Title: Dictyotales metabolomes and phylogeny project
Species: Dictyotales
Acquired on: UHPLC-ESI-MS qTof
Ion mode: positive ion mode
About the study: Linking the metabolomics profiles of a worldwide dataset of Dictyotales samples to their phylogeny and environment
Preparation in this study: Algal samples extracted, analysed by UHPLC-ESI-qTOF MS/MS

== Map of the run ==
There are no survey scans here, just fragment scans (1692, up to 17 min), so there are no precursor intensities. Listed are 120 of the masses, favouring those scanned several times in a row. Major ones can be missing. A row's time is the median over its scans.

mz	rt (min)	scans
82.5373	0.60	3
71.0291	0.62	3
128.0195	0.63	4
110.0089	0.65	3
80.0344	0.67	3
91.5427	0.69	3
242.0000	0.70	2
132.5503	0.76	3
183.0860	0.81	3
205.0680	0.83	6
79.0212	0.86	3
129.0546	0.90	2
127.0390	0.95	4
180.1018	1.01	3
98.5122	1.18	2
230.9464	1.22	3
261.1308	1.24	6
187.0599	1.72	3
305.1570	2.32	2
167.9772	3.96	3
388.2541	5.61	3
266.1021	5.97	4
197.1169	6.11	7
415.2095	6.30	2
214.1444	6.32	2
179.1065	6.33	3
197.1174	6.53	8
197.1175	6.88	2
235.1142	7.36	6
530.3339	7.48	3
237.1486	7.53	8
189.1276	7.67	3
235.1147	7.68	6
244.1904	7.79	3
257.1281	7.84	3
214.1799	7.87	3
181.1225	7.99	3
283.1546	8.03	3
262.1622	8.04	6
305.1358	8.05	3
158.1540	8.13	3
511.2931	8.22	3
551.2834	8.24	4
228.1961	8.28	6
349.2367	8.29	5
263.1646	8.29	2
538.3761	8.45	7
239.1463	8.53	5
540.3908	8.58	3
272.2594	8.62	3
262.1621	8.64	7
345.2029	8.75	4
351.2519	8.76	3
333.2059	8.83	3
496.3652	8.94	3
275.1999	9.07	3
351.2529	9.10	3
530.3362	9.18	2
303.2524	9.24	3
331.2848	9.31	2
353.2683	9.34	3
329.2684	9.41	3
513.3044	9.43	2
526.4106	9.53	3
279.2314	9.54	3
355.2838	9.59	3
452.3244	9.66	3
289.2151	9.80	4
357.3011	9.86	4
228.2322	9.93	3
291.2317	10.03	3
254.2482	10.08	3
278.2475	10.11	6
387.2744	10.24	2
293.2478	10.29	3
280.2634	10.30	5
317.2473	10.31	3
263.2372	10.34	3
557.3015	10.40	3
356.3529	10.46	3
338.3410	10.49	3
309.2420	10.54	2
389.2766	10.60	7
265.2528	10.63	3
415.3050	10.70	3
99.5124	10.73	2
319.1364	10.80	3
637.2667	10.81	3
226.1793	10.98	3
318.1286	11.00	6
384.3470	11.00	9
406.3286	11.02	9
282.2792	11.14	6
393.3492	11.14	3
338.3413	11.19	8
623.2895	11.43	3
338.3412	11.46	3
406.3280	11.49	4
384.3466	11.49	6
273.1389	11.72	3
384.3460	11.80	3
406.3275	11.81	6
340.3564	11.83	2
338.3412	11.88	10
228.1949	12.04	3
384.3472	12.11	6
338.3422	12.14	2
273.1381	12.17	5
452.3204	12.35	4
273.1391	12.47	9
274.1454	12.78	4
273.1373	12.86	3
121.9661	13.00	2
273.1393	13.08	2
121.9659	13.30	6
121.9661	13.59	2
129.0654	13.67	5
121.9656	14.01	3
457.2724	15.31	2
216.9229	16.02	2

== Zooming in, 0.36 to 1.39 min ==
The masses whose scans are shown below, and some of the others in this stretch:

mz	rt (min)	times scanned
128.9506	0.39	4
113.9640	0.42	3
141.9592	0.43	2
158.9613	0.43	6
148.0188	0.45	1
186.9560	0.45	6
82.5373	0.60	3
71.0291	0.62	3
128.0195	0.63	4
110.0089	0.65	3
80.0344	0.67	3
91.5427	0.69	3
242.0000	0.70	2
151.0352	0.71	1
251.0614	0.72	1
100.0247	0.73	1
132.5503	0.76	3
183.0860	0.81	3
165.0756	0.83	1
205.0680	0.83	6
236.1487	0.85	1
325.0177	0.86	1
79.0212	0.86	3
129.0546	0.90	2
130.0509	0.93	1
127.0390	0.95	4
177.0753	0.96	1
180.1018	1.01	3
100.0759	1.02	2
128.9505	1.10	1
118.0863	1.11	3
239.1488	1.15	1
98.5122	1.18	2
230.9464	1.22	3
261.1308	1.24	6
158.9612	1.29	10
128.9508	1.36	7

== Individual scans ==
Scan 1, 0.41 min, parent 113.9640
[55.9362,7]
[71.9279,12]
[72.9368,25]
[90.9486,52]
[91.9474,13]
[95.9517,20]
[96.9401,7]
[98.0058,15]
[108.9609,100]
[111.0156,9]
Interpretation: Likely inorganic or metal-containing ion. Estimated probability 0.80.

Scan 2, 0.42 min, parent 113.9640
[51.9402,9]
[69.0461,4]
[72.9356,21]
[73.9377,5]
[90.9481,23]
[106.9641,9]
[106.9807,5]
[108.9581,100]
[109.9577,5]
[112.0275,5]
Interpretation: Likely inorganic or metal-containing ion. Estimated probability 0.80.

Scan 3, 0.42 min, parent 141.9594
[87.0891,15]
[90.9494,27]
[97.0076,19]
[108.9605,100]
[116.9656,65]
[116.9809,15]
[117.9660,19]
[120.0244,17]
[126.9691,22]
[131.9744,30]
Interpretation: Likely inorganic or metal-containing ion. Estimated probability 0.80.

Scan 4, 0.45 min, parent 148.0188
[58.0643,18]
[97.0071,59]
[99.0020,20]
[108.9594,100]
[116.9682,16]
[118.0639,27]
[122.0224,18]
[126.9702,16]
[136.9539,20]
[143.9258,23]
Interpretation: No formula scored well. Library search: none.

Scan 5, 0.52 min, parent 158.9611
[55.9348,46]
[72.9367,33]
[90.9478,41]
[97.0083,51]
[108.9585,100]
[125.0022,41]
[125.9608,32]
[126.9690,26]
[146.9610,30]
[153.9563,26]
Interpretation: Likely inorganic or metal-containing ion. Estimated probability 0.80.

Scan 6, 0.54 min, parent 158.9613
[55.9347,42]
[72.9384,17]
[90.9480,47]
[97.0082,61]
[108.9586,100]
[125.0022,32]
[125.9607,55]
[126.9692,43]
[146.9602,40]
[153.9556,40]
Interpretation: Likely salt cluster ion. Estimated probability 0.80.

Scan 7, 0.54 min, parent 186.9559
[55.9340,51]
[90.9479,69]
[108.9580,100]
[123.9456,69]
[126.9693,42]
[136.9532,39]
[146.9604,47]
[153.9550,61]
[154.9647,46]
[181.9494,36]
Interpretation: Likely inorganic or metal-containing ion. A better scan would help confirm this. Estimated probability 0.78.

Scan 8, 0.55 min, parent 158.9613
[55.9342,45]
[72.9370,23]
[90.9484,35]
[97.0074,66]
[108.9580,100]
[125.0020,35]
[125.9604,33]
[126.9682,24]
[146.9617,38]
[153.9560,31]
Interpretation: Likely salt cluster ion. Estimated probability 0.80.

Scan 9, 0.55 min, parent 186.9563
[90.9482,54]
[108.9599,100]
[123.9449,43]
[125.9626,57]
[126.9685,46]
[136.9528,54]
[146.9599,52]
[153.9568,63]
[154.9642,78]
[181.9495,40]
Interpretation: Likely inorganic or metal-containing ion. Estimated probability 0.80.

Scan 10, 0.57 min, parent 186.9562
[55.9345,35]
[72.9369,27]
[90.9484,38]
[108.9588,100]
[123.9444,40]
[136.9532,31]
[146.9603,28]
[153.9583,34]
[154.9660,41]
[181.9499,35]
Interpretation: Likely inorganic or metal-containing ion. Estimated probability 0.80.

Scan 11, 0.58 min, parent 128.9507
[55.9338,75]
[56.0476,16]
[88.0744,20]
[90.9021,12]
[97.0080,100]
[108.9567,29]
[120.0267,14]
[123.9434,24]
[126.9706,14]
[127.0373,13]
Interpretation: Tentative composition C2H3Cl2O2+. A better scan would help confirm this. Some main peaks are unassigned, so the spectrum may be mixed.

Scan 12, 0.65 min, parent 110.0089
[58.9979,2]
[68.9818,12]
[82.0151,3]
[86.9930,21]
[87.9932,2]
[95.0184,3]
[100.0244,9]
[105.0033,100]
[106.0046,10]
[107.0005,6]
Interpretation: Reads as magnesium adduct ion (MgC3H4NO2+). Estimated probability 0.97.

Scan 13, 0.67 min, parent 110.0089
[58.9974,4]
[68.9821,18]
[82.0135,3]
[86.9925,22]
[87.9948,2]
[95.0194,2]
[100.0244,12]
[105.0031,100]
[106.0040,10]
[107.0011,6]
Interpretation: Reads as magnesium adduct ion (MgC3H4NO2+). Estimated probability 0.96.

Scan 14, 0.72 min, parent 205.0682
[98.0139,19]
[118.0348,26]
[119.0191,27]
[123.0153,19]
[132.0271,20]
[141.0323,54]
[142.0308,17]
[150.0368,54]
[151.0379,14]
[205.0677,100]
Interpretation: Tentative composition C6H14NaO6+. A better scan would help confirm this. Some main peaks are unassigned, so the spectrum may be mixed.

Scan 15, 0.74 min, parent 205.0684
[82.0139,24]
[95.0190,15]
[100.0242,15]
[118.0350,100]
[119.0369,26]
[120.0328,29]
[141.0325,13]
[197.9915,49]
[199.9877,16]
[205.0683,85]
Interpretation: Tentative composition C6H14NaO6+. A better scan would help confirm this. Some main peaks are unassigned, so the spectrum may be mixed.

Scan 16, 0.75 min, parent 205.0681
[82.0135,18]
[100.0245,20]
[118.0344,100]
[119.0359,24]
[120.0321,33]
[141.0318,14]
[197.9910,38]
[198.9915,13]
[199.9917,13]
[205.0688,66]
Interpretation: Tentative composition C6H14NaO6+. A better scan would help confirm this. Some main peaks are unassigned, so the spectrum may be mixed.

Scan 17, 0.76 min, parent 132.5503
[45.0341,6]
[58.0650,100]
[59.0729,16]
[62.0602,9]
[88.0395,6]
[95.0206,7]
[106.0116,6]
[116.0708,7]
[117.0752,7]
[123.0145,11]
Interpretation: No formula scored well. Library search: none.

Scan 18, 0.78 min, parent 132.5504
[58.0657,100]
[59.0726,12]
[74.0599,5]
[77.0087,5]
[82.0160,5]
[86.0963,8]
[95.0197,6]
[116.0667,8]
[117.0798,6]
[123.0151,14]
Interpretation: No formula scored well. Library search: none.

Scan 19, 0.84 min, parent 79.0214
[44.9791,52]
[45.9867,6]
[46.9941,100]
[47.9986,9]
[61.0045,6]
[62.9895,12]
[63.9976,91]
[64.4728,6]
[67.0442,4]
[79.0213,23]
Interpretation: Composition C2H7OS+; not identified further. Estimated probability 0.93. Class: Sulfoxides.
Annotated peaks: m/z 44.9791 CHS+ | m/z 46.9941 CH3S+ (CH4O lost) | m/z 62.9895 CH3OS+ (CH4 lost) | m/z 79.0213 precursor

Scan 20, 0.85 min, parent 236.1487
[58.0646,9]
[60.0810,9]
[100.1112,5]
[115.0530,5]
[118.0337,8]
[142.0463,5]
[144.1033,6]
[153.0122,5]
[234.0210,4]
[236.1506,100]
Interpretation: Composition C10H22NO5+; not identified further. A better scan would help confirm this.

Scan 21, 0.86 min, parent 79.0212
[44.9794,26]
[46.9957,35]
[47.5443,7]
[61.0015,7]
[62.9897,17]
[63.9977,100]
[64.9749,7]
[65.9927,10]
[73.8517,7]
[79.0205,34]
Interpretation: Composition C2H7OS+; not identified further. Estimated probability 0.93. Class: Sulfoxides.
Annotated peaks: m/z 44.9794 CHS+ | m/z 46.9957 CH3S+ (CH4O lost) | m/z 62.9897 CH3OS+ (CH4 lost) | m/z 79.0205 precursor

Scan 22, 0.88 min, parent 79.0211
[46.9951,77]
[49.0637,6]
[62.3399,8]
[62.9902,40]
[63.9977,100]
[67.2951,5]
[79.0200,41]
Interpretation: Tentative composition C2H7OS+. Estimated probability 0.78.
Annotated peaks: m/z 46.9951 CH3S+ (CH4O lost) | m/z 62.9902 CH3OS+ (CH4 lost)

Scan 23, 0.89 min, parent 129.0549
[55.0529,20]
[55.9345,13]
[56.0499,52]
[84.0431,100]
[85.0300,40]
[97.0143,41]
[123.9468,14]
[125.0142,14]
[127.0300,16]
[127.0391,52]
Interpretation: Composition C6H9O3+; not identified further. A better scan would help confirm this. Some main peaks are unassigned, so the spectrum may be mixed.

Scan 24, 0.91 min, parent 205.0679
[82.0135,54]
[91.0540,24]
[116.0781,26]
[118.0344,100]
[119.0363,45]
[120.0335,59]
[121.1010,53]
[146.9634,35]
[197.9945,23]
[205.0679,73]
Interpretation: Tentative composition C6H14NaO6+. A better scan would help confirm this. Some main peaks are unassigned, so the spectrum may be mixed.

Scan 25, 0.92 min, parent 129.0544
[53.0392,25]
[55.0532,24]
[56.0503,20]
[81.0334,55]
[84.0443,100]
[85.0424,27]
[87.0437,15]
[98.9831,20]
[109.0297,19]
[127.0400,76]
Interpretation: Composition C6H9O3+; not identified further.

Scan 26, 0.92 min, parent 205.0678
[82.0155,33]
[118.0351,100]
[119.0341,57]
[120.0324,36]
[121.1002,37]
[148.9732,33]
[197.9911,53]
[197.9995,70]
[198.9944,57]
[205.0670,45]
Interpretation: Tentative composition C6H14NaO6+. A better scan would help confirm this. Some main peaks are unassigned, so the spectrum may be mixed.

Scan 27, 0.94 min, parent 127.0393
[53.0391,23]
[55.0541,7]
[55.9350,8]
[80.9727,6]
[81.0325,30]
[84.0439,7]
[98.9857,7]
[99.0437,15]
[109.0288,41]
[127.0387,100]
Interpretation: Composition C6H7O3+; not identified further. A better scan would help confirm this. Estimated probability 0.98.
Annotated peaks: m/z 53.0391 C4H5+ (C2H2O3 lost) | m/z 55.0541 C4H7+ (C2O3 lost) | m/z 81.0325 C5H5O+ (CH2O2 lost) | m/z 99.0437 C5H7O2+ (CO lost) | m/z 109.0288 C6H5O2+ (H2O lost) | m/z 127.0387 precursor

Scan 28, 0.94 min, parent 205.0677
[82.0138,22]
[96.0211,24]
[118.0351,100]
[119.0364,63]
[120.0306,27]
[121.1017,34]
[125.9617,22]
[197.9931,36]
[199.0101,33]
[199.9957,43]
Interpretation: Tentative composition C6H14NaO6+. A better scan would help confirm this. Some main peaks are unassigned, so the spectrum may be mixed.

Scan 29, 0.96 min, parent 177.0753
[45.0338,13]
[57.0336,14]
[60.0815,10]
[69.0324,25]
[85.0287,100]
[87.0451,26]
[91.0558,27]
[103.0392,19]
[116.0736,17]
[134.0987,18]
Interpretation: Composition C7H13O5+; not identified further. Estimated probability 1.00.
Chance of each structure: Methyl beta-galactoside, COC1OC(CO)C(O)C(O)C1O as [M+H-H2O]+ 26% | 5-hydroxy-2,6-dimethoxyoxan-3-one, COC1OC(OC)C(O)CC1=O as [M+H]+ 3% | not listed 71%
Annotated peaks: m/z 45.0338 C2H5O+ | m/z 57.0336 C3H5O+ | m/z 85.0287 C4H5O2+ (C3H8O3 lost) | m/z 103.0392 C4H7O3+ (C3H6O2 lost)

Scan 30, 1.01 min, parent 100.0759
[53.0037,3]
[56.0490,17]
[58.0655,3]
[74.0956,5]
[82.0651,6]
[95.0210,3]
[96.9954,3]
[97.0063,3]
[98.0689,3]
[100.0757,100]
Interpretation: Composition C5H10NO+; not identified further. Estimated probability 0.97.
Annotated peaks: m/z 56.0490 C3H6N+ (C2H4O lost) | m/z 58.0655 C3H8N+ (C2H2O lost) | m/z 82.0651 C5H8N+ (H2O lost)

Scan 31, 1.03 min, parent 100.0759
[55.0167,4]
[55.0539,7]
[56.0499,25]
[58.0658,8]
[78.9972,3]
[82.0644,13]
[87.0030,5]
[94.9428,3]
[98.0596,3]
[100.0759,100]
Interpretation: Composition C5H10NO+; not identified further. Estimated probability 0.99.
Annotated peaks: m/z 55.0539 C4H7+ (CH3NO lost) | m/z 56.0499 C3H6N+ (C2H4O lost) | m/z 58.0658 C3H8N+ (C2H2O lost) | m/z 82.0644 C5H8N+ (H2O lost) | m/z 100.0759 precursor

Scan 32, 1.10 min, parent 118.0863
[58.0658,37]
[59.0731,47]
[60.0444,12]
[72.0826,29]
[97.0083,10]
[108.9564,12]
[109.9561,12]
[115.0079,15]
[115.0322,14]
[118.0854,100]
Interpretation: Composition C5H12NO2+; not identified further.

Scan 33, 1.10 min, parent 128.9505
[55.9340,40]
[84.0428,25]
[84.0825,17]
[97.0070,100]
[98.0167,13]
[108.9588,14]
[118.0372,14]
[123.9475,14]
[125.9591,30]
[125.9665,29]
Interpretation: No formula scored well. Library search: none.

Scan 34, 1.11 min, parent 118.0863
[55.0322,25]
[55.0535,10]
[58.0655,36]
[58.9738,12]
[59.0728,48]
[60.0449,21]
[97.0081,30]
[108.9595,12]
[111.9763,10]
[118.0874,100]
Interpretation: Composition C5H12NO2+; not identified further.

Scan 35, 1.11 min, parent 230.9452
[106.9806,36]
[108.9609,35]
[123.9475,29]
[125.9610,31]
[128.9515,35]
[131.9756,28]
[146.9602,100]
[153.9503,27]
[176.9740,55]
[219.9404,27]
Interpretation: Likely inorganic or metal-containing ion. Estimated probability 0.65.

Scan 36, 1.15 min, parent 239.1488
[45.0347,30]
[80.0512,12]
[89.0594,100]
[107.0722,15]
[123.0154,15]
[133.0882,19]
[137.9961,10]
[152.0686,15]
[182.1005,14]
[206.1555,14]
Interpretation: Tentative composition C10H23O6+.

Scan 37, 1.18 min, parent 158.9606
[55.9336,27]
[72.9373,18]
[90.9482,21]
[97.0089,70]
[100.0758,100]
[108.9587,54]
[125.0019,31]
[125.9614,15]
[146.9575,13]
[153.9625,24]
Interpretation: Likely inorganic or metal-containing ion. A better scan would help confirm this. Estimated probability 0.78.

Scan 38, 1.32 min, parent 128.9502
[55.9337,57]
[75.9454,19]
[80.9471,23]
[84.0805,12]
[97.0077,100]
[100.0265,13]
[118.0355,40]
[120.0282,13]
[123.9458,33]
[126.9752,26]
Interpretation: Mass differences fit CH4S to 80.9471. No formula scored well. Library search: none.

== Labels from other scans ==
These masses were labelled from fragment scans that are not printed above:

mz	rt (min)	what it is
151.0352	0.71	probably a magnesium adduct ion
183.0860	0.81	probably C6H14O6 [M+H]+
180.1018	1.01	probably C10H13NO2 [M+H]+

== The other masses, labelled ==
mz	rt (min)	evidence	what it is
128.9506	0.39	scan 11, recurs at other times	tentatively C2H3Cl2O2+ (the spectrum may be mixed) (perhaps background, or a peak's tail)
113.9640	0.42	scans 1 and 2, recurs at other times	probably an inorganic or metal-containing ion (perhaps background, or a peak's tail)
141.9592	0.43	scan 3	probably an inorganic or metal-containing ion
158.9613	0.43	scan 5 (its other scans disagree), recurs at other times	probably an inorganic or metal-containing ion (perhaps background, or a peak's tail)
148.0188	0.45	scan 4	unknown
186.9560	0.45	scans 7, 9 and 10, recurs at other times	probably an inorganic or metal-containing ion (perhaps background, or a peak's tail)
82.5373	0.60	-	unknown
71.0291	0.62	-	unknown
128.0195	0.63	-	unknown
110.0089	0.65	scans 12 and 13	probably a magnesium adduct ion
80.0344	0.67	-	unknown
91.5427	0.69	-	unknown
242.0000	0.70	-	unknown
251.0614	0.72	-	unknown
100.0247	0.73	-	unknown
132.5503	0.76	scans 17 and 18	unknown
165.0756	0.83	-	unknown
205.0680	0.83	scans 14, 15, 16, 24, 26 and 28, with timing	probably [M+Na]+ of the molecule that gives 183.0860 (C6H14O6)
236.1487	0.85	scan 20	probably C10H22NO5+
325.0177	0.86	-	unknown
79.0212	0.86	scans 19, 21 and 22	C2H7OS+
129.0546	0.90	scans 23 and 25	probably C6H9O3+ (the spectrum may be mixed)
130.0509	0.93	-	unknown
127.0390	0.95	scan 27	probably C6H7O3+
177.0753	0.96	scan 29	C7H13O5+
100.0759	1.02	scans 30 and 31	C5H10NO+
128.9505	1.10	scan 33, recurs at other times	unknown (perhaps background, or a peak's tail)
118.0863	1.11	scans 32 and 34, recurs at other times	probably C5H12NO2+ (perhaps background, or a peak's tail)
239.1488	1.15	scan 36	tentatively C10H23O6+
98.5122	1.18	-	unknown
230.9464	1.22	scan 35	probably an inorganic or metal-containing ion
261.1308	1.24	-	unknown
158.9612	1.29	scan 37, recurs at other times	probably an inorganic or metal-containing ion (perhaps background, or a peak's tail)
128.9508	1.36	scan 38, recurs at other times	unknown (perhaps background, or a peak's tail)

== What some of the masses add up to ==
- At 0.81 min, 2 masses probably come from one molecule, C6H14O6: 183.0860 [M+H]+ and 205.0680 [M+Na]+.